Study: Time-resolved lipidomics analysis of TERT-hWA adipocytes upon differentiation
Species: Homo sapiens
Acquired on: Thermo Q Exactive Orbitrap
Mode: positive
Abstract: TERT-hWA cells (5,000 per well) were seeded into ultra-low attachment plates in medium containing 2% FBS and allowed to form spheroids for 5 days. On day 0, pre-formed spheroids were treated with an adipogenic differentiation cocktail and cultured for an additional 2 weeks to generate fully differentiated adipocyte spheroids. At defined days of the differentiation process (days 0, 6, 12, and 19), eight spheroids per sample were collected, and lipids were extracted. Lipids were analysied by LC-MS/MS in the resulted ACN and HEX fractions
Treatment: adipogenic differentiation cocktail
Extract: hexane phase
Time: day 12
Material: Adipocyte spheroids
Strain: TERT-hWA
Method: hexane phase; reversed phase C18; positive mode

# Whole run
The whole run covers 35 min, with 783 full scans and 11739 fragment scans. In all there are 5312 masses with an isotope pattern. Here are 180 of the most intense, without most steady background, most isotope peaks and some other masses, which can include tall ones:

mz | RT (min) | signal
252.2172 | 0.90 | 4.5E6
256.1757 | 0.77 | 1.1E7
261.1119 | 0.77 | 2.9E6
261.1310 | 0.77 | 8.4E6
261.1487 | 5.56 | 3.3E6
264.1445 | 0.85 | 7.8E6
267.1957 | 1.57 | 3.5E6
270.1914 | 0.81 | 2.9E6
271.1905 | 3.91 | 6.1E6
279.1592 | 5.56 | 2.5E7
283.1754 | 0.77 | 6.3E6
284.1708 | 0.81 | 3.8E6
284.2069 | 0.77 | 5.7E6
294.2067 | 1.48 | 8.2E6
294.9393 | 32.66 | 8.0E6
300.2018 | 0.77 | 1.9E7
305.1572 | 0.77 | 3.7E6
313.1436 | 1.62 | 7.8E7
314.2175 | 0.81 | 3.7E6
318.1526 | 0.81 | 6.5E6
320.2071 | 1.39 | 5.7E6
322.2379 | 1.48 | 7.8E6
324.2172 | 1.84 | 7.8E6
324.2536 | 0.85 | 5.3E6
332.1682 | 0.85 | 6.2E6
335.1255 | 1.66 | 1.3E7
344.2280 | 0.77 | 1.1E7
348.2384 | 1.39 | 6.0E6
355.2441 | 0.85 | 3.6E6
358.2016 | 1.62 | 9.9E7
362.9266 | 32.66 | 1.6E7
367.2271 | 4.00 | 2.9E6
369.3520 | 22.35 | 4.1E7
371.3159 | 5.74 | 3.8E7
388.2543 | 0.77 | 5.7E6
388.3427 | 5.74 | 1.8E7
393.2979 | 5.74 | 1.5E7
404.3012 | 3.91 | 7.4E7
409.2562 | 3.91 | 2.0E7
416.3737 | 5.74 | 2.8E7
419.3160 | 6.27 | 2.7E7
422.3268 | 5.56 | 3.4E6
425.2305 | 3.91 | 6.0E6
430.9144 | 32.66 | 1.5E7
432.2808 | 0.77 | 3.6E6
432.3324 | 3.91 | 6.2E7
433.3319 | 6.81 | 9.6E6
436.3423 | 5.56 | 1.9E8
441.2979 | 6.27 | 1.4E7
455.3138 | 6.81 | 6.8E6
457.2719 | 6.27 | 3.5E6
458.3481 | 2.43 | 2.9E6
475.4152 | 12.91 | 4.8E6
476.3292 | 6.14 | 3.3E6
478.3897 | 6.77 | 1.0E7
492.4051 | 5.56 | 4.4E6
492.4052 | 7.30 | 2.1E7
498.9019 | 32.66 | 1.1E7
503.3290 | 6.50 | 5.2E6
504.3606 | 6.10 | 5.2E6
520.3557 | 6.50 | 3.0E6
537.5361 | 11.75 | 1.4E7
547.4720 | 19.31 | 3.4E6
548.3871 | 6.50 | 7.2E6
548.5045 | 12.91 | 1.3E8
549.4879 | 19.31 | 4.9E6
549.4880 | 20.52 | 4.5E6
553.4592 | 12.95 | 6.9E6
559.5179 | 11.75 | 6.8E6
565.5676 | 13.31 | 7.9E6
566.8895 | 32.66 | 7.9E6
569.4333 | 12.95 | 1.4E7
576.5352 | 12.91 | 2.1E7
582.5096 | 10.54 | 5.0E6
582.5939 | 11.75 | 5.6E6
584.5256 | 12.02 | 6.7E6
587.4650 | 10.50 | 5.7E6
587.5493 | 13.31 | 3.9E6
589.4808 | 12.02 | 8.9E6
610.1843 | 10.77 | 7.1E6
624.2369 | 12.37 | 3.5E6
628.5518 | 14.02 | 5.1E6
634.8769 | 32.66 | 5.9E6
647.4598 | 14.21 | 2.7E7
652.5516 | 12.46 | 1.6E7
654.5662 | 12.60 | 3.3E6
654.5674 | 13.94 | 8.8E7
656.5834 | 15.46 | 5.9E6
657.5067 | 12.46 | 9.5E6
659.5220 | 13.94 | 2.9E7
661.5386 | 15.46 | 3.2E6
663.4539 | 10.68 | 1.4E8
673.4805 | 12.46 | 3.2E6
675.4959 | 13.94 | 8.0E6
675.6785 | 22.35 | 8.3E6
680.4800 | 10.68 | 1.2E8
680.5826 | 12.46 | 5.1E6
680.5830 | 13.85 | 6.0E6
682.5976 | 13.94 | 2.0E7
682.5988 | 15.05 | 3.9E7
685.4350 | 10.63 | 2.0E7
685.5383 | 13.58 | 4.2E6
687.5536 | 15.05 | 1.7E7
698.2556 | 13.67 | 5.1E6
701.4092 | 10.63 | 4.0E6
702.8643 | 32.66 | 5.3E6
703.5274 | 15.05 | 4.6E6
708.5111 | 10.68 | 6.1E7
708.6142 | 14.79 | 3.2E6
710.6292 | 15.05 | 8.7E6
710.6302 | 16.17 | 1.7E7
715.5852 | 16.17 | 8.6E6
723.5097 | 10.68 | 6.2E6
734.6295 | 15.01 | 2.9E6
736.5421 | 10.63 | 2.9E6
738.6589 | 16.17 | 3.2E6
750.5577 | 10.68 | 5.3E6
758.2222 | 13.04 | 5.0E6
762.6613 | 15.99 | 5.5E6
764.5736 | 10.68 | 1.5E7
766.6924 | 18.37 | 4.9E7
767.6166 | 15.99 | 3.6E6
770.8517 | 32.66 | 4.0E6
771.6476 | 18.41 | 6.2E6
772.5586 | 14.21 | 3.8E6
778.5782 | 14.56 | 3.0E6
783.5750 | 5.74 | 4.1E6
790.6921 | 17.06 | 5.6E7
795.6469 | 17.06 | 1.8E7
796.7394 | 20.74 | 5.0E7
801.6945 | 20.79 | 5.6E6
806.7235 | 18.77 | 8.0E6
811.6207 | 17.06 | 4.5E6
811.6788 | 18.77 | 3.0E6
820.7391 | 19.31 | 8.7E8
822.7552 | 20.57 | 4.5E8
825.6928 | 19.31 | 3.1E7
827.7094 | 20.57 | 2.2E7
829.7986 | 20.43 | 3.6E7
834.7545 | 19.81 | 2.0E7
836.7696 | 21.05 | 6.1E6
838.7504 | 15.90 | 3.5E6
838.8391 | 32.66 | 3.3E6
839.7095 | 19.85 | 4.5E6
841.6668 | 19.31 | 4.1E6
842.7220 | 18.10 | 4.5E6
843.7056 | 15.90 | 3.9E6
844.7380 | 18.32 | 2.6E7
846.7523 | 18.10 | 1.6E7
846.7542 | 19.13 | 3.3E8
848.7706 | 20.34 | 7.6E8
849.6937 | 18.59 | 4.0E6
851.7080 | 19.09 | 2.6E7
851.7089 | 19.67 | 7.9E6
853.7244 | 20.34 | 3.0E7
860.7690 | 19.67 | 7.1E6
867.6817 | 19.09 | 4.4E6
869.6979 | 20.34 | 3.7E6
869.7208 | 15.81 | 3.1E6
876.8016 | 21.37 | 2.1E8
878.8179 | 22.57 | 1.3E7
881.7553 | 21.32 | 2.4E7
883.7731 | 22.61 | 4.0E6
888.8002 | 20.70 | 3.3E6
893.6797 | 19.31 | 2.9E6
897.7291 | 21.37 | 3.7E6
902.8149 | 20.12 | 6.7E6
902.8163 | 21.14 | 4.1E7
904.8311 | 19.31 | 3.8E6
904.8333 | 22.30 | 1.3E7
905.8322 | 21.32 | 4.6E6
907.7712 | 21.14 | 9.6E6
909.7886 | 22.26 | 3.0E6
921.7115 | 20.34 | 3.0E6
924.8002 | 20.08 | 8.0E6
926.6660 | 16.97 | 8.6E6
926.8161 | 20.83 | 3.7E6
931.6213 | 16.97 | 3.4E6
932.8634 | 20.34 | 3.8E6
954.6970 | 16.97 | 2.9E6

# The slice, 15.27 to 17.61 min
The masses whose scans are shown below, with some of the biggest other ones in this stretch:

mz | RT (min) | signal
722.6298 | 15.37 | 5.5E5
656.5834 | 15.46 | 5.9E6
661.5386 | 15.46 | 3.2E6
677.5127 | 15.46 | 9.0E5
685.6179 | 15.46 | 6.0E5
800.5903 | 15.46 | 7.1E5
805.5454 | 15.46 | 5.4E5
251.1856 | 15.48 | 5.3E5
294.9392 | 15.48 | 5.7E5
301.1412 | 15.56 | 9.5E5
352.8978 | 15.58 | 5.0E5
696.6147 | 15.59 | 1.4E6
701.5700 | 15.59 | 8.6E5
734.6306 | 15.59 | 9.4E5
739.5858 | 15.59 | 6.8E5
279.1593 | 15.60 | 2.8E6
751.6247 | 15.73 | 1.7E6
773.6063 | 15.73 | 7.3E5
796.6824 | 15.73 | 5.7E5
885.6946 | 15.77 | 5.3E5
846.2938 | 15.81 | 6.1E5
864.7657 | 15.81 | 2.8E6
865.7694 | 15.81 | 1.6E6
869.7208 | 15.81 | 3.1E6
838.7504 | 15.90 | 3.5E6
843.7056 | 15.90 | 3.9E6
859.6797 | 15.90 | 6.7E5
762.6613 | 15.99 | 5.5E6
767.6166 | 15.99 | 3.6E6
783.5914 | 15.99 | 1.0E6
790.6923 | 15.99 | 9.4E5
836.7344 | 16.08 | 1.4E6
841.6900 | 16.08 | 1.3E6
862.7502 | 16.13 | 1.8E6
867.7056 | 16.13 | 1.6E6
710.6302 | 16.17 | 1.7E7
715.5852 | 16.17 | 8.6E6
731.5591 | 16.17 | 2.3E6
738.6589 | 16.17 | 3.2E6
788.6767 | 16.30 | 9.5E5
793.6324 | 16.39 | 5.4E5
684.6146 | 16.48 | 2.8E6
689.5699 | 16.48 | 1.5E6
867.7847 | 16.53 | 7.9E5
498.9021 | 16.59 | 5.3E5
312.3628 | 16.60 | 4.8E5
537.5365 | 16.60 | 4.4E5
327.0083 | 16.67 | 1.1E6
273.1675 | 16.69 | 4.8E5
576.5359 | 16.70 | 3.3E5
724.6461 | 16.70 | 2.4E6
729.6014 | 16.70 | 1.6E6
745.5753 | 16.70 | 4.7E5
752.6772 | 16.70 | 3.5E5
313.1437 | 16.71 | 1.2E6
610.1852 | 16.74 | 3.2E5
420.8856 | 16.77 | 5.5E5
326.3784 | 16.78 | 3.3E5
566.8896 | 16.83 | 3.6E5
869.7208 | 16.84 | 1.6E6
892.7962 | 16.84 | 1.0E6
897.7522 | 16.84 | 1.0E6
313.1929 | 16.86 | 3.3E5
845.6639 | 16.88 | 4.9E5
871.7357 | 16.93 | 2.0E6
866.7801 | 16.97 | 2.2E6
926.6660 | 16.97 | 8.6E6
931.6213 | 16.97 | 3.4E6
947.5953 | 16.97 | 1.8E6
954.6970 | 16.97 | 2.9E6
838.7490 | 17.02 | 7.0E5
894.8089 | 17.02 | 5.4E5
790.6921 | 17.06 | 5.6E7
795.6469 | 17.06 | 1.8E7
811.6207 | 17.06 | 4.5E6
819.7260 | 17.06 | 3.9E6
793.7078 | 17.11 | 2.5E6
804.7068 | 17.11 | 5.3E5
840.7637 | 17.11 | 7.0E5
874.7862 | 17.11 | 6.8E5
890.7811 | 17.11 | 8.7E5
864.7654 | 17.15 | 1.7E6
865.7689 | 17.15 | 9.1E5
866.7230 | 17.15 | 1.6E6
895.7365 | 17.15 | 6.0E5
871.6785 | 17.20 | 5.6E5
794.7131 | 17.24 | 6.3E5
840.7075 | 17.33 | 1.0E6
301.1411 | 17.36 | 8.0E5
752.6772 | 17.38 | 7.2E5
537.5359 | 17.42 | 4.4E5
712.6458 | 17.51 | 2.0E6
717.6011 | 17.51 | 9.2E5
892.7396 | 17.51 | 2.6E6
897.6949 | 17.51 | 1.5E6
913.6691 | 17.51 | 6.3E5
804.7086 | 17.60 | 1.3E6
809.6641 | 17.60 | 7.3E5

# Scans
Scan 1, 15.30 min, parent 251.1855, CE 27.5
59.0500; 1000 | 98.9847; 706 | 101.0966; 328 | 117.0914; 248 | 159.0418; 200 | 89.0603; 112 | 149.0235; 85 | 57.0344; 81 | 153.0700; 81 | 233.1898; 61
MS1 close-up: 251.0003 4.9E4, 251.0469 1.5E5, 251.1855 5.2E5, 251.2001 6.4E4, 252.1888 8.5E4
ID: Likely formula C12H26O5 ([M+H]+, ion C12H27O5+). Confidence 0.98. Likely class: Organooxygen compounds.
Chance of each structure for C12H26O5 [M+H]+: Tetrapropylene glycol, CC(O)COC(C)COC(C)COC(C)CO, p=31% | 1-[2-[2-(2-hydroxypropoxy)propoxy]propoxy]propan-2-ol, CC(O)COCC(C)OCC(C)OCC(C)O, p=6% | 3-[3-[3-(3-hydroxypropoxy)propoxy]propoxy]propan-1-ol, OCCCOCCCOCCCOCCCO, p=5% | CC(O)COC(C)COCC(C)OCC(C)O, p=3% | something else, p=55%
Fragment ions: 117.0914: C6H13O2+ | 101.0966: C6H13O+ | 89.0603: C4H9O2+ | 59.0500: C3H7O+ | 57.0344: C3H5O+

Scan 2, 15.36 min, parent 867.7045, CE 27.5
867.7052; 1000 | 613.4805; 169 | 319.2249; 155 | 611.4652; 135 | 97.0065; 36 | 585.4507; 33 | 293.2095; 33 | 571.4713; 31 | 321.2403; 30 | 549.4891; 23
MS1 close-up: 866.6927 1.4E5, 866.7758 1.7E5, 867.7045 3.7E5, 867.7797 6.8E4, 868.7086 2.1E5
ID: Likely formula C53H96O7 ([M+Na]+, ion C53H96NaO7+). Confidence 0.92. Likely class: Fatty Acyls.
Fragment ions: 867.7052: precursor | 613.4805: C37H66NaO5+ | 611.4652: C37H64NaO5+ | 585.4507: C35H62NaO5+ | 571.4713: C35H64NaO4+ | 321.2403: C18H34NaO3+ | 319.2249: C18H32NaO3+ | 293.2095: C16H30NaO3+

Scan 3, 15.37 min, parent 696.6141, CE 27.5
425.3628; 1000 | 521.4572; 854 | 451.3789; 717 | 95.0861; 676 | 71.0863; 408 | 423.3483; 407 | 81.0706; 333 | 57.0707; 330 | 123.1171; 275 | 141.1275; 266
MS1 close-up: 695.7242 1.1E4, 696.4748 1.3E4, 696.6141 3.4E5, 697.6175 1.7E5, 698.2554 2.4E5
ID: Lipid: TG 39:1 (C42H78O6, [M+NH4]+).
Fragment ions: 521.4572: C33H61O4+ | 451.3789: C28H51O4+ | 425.3628: C26H49O4+ | 423.3483: C26H47O4+ | 141.1275: C9H17O+ | 123.1171: C9H15+ | 95.0861: C7H11+ | 81.0706: C6H9+ | 71.0863: C5H11+ | 57.0707: C4H9+

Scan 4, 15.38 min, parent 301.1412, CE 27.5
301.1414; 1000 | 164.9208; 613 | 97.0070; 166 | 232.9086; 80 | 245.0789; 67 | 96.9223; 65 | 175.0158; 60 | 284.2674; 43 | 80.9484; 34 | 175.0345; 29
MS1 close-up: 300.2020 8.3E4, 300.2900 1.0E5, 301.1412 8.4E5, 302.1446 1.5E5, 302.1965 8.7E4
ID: Composition C16H22NaO4+; not identified further. This ion alone may not settle the call.

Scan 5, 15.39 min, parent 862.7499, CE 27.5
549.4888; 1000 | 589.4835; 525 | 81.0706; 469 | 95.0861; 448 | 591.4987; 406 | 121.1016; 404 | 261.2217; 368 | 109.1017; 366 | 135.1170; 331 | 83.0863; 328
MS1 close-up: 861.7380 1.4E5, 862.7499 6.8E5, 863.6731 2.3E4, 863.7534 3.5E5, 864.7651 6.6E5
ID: Comes out with scan 2, and the two masses fit one molecule, C53H96O7, as [M+Na]+ there and [M+NH4]+ here. The ion is then C53H100NO7+.
Fragment ions: 591.4987: C37H67O5+ | 589.4835: C37H65O5+ | 549.4888: C35H65O4+ | 261.2217: C18H29O+ | 135.1170: C10H15+ | 121.1016: C9H13+ | 109.1017: C8H13+ | 95.0861: C7H11+ | 83.0863: C6H11+ | 81.0706: C6H9+

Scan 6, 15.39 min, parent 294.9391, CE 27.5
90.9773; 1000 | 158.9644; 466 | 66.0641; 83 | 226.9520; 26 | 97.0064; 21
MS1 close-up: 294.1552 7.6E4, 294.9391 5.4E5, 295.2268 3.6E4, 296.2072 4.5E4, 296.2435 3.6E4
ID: Likely salt cluster ion. Confidence 0.80.

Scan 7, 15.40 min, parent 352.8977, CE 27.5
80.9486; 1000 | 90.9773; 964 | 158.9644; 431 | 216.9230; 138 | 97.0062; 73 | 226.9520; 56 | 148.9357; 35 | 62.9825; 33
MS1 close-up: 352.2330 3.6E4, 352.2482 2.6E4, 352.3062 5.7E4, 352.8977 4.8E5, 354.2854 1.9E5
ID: Likely inorganic or metal-containing ion. Confidence 0.80.

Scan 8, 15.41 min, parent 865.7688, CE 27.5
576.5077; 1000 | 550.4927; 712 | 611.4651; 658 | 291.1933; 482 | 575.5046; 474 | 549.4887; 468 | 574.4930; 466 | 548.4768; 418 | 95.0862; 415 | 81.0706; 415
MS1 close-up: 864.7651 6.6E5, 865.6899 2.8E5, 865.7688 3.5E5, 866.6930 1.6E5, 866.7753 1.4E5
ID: Composition C53H102NO7+; not identified further. The selected precursor is its M+1 isotope peak.

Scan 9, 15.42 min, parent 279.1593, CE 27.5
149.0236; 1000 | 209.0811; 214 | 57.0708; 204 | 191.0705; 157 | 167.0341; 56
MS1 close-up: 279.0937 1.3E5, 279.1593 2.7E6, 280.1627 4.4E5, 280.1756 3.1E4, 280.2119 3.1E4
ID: Likely formula C16H22O4 ([M+H]+, ion C16H23O4+). Confidence 0.96. Likely class: Benzene and substituted derivatives.
Chance of each structure for C16H22O4 [M+H]+: 2-O-pentan-2-yl 1-O-propyl benzene-1,2-dicarboxylate, CCCOC(=O)c1ccccc1C(=O)OC(C)CCC, p=6% | Dibutyl phthalate, CCCCOC(=O)c1ccccc1C(=O)OCCCC, p=4% | Diisobutyl phthalate, CC(C)COC(=O)c1ccccc1C(=O)OCC(C)C, p=3% | something else, p=87%
Fragment ions: 209.0811: C11H13O4+ (loss of C5H10) | 191.0705: C11H11O3+ (loss of C5H12O) | 167.0341: C8H7O4+ | 149.0236: C8H5O3+ | 57.0708: C4H9+

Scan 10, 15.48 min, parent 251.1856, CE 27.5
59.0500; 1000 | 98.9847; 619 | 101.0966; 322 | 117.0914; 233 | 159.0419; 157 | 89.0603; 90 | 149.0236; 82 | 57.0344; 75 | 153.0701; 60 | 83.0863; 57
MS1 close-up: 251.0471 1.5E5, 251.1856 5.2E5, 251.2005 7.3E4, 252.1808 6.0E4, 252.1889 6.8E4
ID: Likely formula C12H26O5 ([M+H]+, ion C12H27O5+). Confidence 0.98. Likely class: Organooxygen compounds.
Chance of each structure for C12H26O5 [M+H]+: Tetrapropylene glycol, CC(O)COC(C)COC(C)COC(C)CO, p=31% | 1-[2-[2-(2-hydroxypropoxy)propoxy]propoxy]propan-2-ol, CC(O)COCC(C)OCC(C)OCC(C)O, p=6% | 3-[3-[3-(3-hydroxypropoxy)propoxy]propoxy]propan-1-ol, OCCCOCCCOCCCOCCCO, p=5% | CC(O)COC(C)COCC(C)OCC(C)O, p=3% | something else, p=55%
Fragment ions: 117.0914: C6H13O2+ | 101.0966: C6H13O+ | 89.0603: C4H9O2+ | 83.0863: C6H11+ | 59.0500: C3H7O+ | 57.0344: C3H5O+

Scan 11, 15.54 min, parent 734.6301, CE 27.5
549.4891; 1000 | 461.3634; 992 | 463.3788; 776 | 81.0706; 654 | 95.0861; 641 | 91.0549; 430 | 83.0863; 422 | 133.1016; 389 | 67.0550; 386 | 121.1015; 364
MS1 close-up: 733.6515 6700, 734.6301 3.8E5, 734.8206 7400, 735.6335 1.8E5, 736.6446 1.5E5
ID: Level 3: TG 42:3 | C45H80O6 | [M+NH4]+.
Fragment ions: 549.4891: C35H65O4+ | 463.3788: C29H51O4+ | 461.3634: C29H49O4+ | 133.1016: C10H13+ | 121.1015: C9H13+ | 95.0861: C7H11+ | 91.0549: C7H7+ | 83.0863: C6H11+ | 81.0706: C6H9+ | 67.0550: C5H7+

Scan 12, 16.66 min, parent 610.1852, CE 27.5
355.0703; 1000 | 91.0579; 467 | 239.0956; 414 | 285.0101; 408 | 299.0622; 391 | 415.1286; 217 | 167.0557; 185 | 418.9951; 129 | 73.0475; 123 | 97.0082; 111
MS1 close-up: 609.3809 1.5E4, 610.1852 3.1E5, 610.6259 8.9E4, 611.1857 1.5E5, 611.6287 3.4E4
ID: Likely siloxane background ion. Confidence 0.95.

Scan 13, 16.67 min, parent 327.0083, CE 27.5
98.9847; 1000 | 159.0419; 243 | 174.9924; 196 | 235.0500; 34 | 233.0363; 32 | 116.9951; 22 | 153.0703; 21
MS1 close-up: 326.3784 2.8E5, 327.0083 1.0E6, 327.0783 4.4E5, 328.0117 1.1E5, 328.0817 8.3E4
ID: Best ion formula, uncertain: C9H19Cl3O4P+.

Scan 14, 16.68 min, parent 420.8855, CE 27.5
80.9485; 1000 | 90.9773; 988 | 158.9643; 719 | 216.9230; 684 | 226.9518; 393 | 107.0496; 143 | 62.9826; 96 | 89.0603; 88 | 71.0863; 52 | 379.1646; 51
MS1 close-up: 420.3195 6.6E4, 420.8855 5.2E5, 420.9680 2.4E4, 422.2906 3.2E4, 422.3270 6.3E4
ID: Likely inorganic or metal-containing ion. Confidence 0.80.

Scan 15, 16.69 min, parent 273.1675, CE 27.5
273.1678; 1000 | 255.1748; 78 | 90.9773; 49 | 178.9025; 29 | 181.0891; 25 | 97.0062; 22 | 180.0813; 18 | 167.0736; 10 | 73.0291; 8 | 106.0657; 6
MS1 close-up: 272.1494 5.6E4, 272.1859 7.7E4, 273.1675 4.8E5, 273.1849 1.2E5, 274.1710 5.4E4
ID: Composition C12H26NaO5+; not identified further. This ion alone may not settle the call.

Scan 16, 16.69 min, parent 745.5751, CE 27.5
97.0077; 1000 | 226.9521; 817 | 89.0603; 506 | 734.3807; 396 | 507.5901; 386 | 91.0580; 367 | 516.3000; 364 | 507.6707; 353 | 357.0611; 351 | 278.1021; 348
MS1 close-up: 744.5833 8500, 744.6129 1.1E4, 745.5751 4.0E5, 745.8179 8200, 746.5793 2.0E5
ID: Composition C44H82KO6+; not identified further. This ion alone may not settle the call. Much of the strong signal is not assigned to this ion.

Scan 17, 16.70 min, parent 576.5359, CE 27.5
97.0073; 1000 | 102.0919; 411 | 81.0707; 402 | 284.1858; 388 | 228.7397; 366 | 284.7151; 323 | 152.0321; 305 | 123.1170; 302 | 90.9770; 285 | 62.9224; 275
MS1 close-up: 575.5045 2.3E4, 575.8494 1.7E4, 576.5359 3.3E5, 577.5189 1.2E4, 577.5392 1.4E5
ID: By mass alone: 123.1170 C9H15+, 102.0919 C5H12NO+, 81.0707 C6H9+.

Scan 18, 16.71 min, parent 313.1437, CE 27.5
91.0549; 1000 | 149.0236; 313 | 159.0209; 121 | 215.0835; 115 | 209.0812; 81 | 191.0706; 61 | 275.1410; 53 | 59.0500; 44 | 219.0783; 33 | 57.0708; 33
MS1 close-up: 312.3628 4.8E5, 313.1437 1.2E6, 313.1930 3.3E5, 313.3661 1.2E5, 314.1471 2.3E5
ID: [M+H]+ of C19H20O4; probably Benzyl butyl phthalate, CCCCOC(=O)c1ccccc1C(=O)OCc1ccccc1 or a near isomer. Confidence 0.83.
Fragment ions: 209.0812: C11H13O4+ | 191.0706: C11H11O3+ | 149.0236: C8H5O3+ | 91.0549: C7H7+ | 59.0500: C3H7O+

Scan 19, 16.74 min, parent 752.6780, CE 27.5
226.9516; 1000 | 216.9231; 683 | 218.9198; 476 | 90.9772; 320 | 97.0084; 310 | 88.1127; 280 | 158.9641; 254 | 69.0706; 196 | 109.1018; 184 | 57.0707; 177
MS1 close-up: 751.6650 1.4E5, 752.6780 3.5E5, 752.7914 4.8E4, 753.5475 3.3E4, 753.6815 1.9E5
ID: Best ion formula, uncertain: C46H90NO6+. Much of the strong signal is not assigned to this ion.

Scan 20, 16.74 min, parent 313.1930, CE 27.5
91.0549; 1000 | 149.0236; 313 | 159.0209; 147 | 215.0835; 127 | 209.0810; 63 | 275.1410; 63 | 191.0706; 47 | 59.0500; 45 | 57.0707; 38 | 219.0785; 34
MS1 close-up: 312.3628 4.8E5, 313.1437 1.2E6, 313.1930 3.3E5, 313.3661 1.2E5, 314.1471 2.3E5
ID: By mass alone: 91.0549 C7H7+. Commonly read as 91.0549 (benzyl or tropylium), though other structures fit. Ranked ion formulas (unconfirmed): C17H30O3P+, score 0.35. The spectrum may be mixed.

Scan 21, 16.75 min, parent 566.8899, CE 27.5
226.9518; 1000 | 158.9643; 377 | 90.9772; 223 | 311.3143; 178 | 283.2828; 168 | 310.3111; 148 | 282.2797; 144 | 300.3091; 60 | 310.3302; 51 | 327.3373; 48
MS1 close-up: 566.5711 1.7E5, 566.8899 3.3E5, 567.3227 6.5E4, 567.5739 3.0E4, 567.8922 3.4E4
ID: Likely salt cluster ion. Confidence 0.82.

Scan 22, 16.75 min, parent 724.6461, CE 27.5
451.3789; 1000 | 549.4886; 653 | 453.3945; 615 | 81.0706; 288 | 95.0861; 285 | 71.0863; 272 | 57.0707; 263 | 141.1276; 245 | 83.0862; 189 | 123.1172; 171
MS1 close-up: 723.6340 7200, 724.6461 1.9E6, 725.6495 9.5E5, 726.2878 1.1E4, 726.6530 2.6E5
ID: Comes out with scan 16, and the two masses fit one molecule, C44H82O6, as [M+K]+ there and [M+NH4]+ here. Lipid: TG 41:1 (C44H82O6, [M+NH4]+). Only the total of carbons and double bonds is known.
Fragment ions: 549.4886: C35H65O4+ | 453.3945: C28H53O4+ | 451.3789: C28H51O4+ | 141.1276: C9H17O+ | 123.1172: C9H15+ | 95.0861: C7H11+ | 83.0862: C6H11+ | 81.0706: C6H9+ | 71.0863: C5H11+ | 57.0707: C4H9+

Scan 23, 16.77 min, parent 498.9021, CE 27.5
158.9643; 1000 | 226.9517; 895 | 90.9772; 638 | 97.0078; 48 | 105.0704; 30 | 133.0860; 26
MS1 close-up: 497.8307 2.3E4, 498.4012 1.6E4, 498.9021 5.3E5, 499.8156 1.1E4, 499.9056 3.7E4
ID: Likely salt cluster ion. Confidence 0.96.

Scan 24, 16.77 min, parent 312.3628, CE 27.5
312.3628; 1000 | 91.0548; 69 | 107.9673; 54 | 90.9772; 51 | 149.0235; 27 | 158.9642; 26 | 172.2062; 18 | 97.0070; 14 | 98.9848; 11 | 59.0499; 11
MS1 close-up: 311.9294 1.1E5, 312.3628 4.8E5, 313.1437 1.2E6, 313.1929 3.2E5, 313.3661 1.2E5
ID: By mass alone: 172.2062 C11H26N+, 91.0548 C7H7+, 59.0499 C3H7O+. Commonly read as 91.0548 (benzyl or tropylium), though other structures fit.

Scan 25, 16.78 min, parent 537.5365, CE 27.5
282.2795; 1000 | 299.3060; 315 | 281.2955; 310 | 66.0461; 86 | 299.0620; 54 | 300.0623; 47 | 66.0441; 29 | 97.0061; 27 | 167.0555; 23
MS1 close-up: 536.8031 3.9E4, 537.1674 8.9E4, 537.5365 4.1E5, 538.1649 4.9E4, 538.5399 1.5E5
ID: [M+H]+ of C34H68N2O2; probably N-[2-(hexadecanoylamino)ethyl]hexadecanamide, CCCCCCCCCCCCCCCC(=O)NCCNC(=O)CCCCCCCCCCCCCCC or a near isomer. Confidence 0.73. Likely class: Fatty Acyls.
Fragment ions: 299.3060: C18H39N2O+ | 282.2795: C18H36NO+ | 281.2955: C18H37N2+

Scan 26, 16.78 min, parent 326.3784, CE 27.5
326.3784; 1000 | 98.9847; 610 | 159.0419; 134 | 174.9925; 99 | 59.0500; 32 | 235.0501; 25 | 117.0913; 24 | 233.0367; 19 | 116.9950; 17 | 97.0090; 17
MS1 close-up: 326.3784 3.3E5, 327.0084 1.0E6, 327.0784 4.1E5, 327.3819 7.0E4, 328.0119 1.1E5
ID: Best ion formula, uncertain: C22H48N+.

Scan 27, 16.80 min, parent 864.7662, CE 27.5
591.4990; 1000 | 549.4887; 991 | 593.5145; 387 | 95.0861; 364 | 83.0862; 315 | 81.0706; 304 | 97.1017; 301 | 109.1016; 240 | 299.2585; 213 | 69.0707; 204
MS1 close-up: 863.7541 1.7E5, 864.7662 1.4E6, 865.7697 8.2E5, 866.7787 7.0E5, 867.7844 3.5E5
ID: Best ion formula, uncertain: C53H102NO7+.
Fragment ions: 593.5145: C37H69O5+ | 591.4990: C37H67O5+ | 549.4887: C35H65O4+ | 299.2585: C18H35O3+ | 109.1016: C8H13+ | 97.1017: C7H13+ | 95.0861: C7H11+ | 83.0862: C6H11+ | 81.0706: C6H9+ | 69.0707: C5H9+

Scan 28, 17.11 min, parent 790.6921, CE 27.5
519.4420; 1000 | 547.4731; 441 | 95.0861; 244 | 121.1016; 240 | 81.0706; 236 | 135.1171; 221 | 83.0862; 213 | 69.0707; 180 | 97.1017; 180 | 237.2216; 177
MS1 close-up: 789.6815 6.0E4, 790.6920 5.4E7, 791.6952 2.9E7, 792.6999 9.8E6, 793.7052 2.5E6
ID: [M+NH4]+ of TG 46:3, C49H88O6 (rule-based lipid annotation). Sum composition; the individual chains are not resolved.
Fragment ions: 547.4731: C35H63O4+ | 519.4420: C33H59O4+ | 237.2216: C16H29O+ | 135.1171: C10H15+ | 121.1016: C9H13+ | 97.1017: C7H13+ | 95.0861: C7H11+ | 83.0862: C6H11+ | 81.0706: C6H9+ | 69.0707: C5H9+

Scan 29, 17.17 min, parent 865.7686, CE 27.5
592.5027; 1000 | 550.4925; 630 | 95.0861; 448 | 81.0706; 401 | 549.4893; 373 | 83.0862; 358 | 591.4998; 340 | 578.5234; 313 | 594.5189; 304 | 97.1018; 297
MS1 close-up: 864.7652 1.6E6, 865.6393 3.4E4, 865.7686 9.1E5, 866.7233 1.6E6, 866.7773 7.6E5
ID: Composition C53H102NO7+; not identified further. Confidence 0.92. Likely class: Glycerolipids. The selected precursor is its M+1 isotope peak.

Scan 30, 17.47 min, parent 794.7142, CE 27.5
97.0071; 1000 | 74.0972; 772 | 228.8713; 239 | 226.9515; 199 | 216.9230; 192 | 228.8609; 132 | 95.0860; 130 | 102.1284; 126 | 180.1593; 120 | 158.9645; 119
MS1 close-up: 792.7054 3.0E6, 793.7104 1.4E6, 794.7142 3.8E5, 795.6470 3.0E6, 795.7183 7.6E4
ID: By mass alone: 102.1284 C6H16N+, 95.0860 C7H11+, 74.0972 C4H12N+.

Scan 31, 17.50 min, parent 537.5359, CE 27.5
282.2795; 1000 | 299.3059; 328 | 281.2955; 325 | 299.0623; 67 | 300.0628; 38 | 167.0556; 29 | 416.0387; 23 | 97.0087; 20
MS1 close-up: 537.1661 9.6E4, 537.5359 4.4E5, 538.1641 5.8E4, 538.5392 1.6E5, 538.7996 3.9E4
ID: [M+H]+ of C34H68N2O2; probably N-[2-(hexadecanoylamino)ethyl]hexadecanamide, CCCCCCCCCCCCCCCC(=O)NCCNC(=O)CCCCCCCCCCCCCCC or a near isomer. Confidence 0.73.
Fragment ions: 299.3059: C18H39N2O+ | 282.2795: C18H36NO+ | 281.2955: C18H37N2+

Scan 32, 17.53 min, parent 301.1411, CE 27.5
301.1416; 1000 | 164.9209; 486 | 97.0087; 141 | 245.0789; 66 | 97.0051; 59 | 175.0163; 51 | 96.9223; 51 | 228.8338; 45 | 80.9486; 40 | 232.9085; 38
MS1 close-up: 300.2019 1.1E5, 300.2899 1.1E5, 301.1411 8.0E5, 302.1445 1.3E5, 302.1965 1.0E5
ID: Best ion formula, uncertain: C16H22NaO4+. This scan alone may not settle the call.

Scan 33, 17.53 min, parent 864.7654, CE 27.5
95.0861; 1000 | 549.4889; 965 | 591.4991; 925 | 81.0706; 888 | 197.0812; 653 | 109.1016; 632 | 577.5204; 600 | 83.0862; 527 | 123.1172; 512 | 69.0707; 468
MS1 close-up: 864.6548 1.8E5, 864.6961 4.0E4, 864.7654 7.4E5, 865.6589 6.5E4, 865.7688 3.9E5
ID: Best ion formula, uncertain: C53H102NO7+.
Fragment ions: 591.4991: C37H67O5+ | 577.5204: C37H69O4+ | 549.4889: C35H65O4+ | 197.0812: C10H13O4+ | 123.1172: C9H15+ | 109.1016: C8H13+ | 95.0861: C7H11+ | 83.0862: C6H11+ | 81.0706: C6H9+ | 69.0707: C5H9+

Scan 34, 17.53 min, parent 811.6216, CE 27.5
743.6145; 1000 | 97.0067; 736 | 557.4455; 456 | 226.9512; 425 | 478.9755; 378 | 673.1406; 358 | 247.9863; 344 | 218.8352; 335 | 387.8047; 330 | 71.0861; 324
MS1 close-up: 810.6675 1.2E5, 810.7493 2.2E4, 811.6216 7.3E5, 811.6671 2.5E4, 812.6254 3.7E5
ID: This mass peaks at the same time as that of scan 28, and the two masses fit one molecule, C49H88O6, as [M+NH4]+ there and [M+K]+ here. That would make the ion C49H88KO6+.

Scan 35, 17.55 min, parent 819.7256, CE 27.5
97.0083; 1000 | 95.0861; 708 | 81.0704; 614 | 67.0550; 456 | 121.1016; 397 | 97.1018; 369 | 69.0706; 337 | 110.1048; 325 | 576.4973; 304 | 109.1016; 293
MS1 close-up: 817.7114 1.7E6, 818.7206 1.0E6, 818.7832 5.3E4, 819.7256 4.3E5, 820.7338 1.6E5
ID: By mass alone: 121.1016 C9H13+, 109.1016 C8H13+, 97.1018 C7H13+, 95.0861 C7H11+, 81.0704 C6H9+, 69.0706 C5H9+, 67.0550 C5H7+.

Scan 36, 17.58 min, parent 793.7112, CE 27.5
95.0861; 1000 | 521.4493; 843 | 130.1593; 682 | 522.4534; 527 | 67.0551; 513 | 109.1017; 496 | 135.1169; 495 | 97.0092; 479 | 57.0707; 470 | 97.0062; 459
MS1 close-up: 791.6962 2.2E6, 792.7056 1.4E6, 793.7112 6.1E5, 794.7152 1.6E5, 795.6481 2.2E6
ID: By mass alone: 135.1169 C10H15+, 130.1593 C8H20N+, 109.1017 C8H13+, 95.0861 C7H11+, 67.0551 C5H7+, 57.0707 C4H9+.

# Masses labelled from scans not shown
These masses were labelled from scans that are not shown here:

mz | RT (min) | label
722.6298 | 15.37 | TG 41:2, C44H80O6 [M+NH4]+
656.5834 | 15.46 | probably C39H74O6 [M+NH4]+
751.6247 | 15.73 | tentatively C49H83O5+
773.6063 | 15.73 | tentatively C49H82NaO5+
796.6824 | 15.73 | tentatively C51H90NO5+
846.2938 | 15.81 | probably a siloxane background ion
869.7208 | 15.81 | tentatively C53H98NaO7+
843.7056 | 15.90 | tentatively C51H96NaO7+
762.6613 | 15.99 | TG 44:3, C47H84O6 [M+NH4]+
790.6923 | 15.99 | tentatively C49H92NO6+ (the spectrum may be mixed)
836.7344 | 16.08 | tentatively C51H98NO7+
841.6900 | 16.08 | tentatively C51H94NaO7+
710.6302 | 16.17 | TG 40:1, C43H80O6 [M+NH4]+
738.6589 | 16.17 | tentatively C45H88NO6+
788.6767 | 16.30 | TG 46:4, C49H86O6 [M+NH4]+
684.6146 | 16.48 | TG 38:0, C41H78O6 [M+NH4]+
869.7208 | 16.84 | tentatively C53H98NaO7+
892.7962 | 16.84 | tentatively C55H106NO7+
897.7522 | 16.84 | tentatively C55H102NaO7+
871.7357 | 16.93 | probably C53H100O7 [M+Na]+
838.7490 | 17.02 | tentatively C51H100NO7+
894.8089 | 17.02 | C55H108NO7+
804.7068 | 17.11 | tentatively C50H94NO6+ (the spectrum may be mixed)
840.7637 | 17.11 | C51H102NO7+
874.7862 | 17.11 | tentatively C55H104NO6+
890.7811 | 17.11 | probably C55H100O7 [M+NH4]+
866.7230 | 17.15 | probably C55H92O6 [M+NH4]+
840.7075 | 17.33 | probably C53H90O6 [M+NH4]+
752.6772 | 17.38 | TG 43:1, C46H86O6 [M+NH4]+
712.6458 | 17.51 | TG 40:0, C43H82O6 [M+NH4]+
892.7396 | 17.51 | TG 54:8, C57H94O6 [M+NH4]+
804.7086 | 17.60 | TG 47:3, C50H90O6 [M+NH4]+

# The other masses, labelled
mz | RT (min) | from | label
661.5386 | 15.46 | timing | probably [M+Na]+ of the molecule that gives 656.5834 (C39H74O6)
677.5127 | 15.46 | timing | probably [M+K]+ of the molecule that gives 656.5834 (C39H74O6)
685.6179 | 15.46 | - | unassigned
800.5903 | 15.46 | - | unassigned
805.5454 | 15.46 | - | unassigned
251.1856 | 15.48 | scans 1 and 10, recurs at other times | probably C12H26O5 [M+H]+ (perhaps background, or a peak's tail)
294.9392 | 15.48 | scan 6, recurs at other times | probably a salt cluster ion (perhaps background, or a peak's tail)
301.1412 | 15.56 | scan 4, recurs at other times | probably C16H22NaO4+ (perhaps background, or a peak's tail)
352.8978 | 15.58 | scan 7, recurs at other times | probably an inorganic or metal-containing ion (perhaps background, or a peak's tail)
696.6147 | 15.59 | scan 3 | TG 39:1, C42H78O6 [M+NH4]+
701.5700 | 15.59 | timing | probably [M+Na]+ of the molecule that gives 696.6147 (TG 39:1)
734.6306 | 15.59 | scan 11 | TG 42:3, C45H80O6 [M+NH4]+
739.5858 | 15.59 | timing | probably [M+Na]+ of the molecule that gives 734.6306 (TG 42:3)
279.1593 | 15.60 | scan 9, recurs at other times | probably C16H22O4 [M+H]+ (perhaps background, or a peak's tail)
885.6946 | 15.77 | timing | probably [M+K]+ of the molecule that gives 869.7208 (tentatively C53H98O7)
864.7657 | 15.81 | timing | probably [M+NH4]+ of the molecule that gives 869.7208 (tentatively C53H98O7)
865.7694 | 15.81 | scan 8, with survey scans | probably an isotope peak of 864.7657
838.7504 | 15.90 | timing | probably [M+NH4]+ of the molecule that gives 843.7056 (tentatively C51H96O7)
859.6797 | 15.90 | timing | probably [M+K]+ of the molecule that gives 843.7056 (tentatively C51H96O7)
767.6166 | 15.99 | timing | probably [M+Na]+ of the molecule that gives 762.6613 (TG 44:3)
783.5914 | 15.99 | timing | probably [M+K]+ of the molecule that gives 762.6613 (TG 44:3)
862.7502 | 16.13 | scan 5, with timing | probably [M+NH4]+ of the molecule that gives 867.7056 (C53H96O7)
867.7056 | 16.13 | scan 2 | probably C53H96O7 [M+Na]+
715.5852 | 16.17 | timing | probably [M+Na]+ of the molecule that gives 710.6302 (TG 40:1)
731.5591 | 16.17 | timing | probably [M+K]+ of the molecule that gives 710.6302 (TG 40:1)
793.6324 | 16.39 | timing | probably [M+Na]+ of the molecule that gives 788.6767 (TG 46:4)
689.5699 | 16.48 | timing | probably [M+Na]+ of the molecule that gives 684.6146 (TG 38:0)
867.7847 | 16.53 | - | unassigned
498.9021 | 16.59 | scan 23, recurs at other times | probably a salt cluster ion (perhaps background, or a peak's tail)
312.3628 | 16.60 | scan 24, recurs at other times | unassigned (perhaps background, or a peak's tail)
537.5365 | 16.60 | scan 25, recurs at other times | likely N-[2-(hexadecanoylamino)ethyl]hexadecanamide or an isomer, C34H68N2O2 [M+H]+, usually a lab contaminant (perhaps background, or a peak's tail)
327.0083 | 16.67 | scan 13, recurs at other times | tentatively C9H19Cl3O4P+ (perhaps background, or a peak's tail)
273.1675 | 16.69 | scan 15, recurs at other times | probably C12H26NaO5+ (perhaps background, or a peak's tail)
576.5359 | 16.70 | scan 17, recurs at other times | unassigned (perhaps background, or a peak's tail)
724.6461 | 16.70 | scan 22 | TG 41:1, C44H82O6 [M+NH4]+
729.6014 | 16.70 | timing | probably [M+Na]+ of the molecule that gives 724.6461 (TG 41:1)
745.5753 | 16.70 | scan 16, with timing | probably [M+K]+ of the molecule that gives 724.6461 (TG 41:1)
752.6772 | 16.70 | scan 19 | tentatively C46H90NO6+ (the spectrum may be mixed)
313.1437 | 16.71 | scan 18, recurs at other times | likely Benzyl butyl phthalate or an isomer, C19H20O4 [M+H]+, usually a lab contaminant (perhaps background, or a peak's tail)
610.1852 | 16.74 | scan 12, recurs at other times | probably a siloxane background ion (perhaps background, or a peak's tail)
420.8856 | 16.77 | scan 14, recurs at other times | probably an inorganic or metal-containing ion (perhaps background, or a peak's tail)
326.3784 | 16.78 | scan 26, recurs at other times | tentatively C22H48N+ (perhaps background, or a peak's tail)
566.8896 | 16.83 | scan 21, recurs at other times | probably a salt cluster ion (perhaps background, or a peak's tail)
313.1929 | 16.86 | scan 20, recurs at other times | unassigned (perhaps background, or a peak's tail)
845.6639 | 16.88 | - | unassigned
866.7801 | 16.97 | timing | probably [M+NH4]+ of the molecule that gives 871.7357 (C53H100O7)
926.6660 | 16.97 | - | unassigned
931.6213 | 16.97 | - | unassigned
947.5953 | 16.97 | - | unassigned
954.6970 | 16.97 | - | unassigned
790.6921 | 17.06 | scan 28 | TG 46:3, C49H88O6 [M+NH4]+
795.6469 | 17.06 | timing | probably [M+Na]+ of the molecule that gives 790.6921 (TG 46:3)
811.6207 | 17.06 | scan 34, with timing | probably [M+K]+ of the molecule that gives 790.6921 (TG 46:3)
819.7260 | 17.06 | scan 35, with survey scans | probably an isotope peak of 818.7227
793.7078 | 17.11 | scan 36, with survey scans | probably an isotope peak of 790.6921
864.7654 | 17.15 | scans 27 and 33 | tentatively C53H102NO7+
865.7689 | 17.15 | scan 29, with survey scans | probably an isotope peak of 864.7654
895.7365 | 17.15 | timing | probably [M+Na]+ of the molecule that gives 890.7811 (C55H100O7)
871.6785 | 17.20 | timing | probably [M+Na]+ of the molecule that gives 866.7230 (C55H92O6)
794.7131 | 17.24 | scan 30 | unassigned
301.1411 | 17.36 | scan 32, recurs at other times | tentatively C16H22NaO4+ (perhaps background, or a peak's tail)
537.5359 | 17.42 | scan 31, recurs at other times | likely N-[2-(hexadecanoylamino)ethyl]hexadecanamide or an isomer, C34H68N2O2 [M+H]+, usually a lab contaminant (perhaps background, or a peak's tail)
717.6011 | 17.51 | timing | probably [M+Na]+ of the molecule that gives 712.6458 (TG 40:0)
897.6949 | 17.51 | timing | probably [M+Na]+ of the molecule that gives 892.7396 (TG 54:8)
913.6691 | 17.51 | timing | probably [M+K]+ of the molecule that gives 892.7396 (TG 54:8)
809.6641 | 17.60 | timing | probably [M+Na]+ of the molecule that gives 804.7086 (TG 47:3)

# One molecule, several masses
- At 15.46 min, 3 masses probably come from one molecule, C39H74O6: 656.5834 [M+NH4]+, 661.5386 [M+Na]+ and 677.5127 [M+K]+.
- At 15.59 min, 2 masses probably come from one molecule, TG 39:1 (C42H78O6): 696.6147 [M+NH4]+ and 701.5700 [M+Na]+.
- At 15.59 min, 2 masses probably come from one molecule, TG 42:3 (C45H80O6): 734.6306 [M+NH4]+ and 739.5858 [M+Na]+.
- At 15.81 min, 3 masses probably come from one molecule, C53H98O7: 869.7208 [M+Na]+, 864.7657 [M+NH4]+ and 885.6946 [M+K]+.
- At 15.90 min, 3 masses probably come from one molecule, C51H96O7: 843.7056 [M+Na]+, 838.7504 [M+NH4]+ and 859.6797 [M+K]+.
- At 15.99 min, 3 masses probably come from one molecule, TG 44:3 (C47H84O6): 762.6613 [M+NH4]+, 767.6166 [M+Na]+ and 783.5914 [M+K]+.
- At 16.13 min, 2 masses probably come from one molecule, C53H96O7: 867.7056 [M+Na]+ and 862.7502 [M+NH4]+.
- At 16.17 min, 3 masses probably come from one molecule, TG 40:1 (C43H80O6): 710.6302 [M+NH4]+, 715.5852 [M+Na]+ and 731.5591 [M+K]+.
- At 16.30 min, 2 masses probably come from one molecule, TG 46:4 (C49H86O6): 788.6767 [M+NH4]+ and 793.6324 [M+Na]+.
- At 16.48 min, 2 masses probably come from one molecule, TG 38:0 (C41H78O6): 684.6146 [M+NH4]+ and 689.5699 [M+Na]+.
- At 16.70 min, 3 masses probably come from one molecule, TG 41:1 (C44H82O6): 724.6461 [M+NH4]+, 729.6014 [M+Na]+ and 745.5753 [M+K]+.
- At 16.93 min, 2 masses probably come from one molecule, C53H100O7: 871.7357 [M+Na]+ and 866.7801 [M+NH4]+.
- At 17.06 min, 3 masses probably come from one molecule, TG 46:3 (C49H88O6): 790.6921 [M+NH4]+, 795.6469 [M+Na]+ and 811.6207 [M+K]+.
- At 17.11 min, 2 masses probably come from one molecule, C55H100O7: 890.7811 [M+NH4]+ and 895.7365 [M+Na]+.
- At 17.15 min, 2 masses probably come from one molecule, C55H92O6: 866.7230 [M+NH4]+ and 871.6785 [M+Na]+.
- At 17.51 min, 3 masses probably come from one molecule, TG 54:8 (C57H94O6): 892.7396 [M+NH4]+, 897.6949 [M+Na]+ and 913.6691 [M+K]+.
- At 17.51 min, 2 masses probably come from one molecule, TG 40:0 (C43H82O6): 712.6458 [M+NH4]+ and 717.6011 [M+Na]+.
- At 17.60 min, 2 masses probably come from one molecule, TG 47:3 (C50H90O6): 804.7086 [M+NH4]+ and 809.6641 [M+Na]+.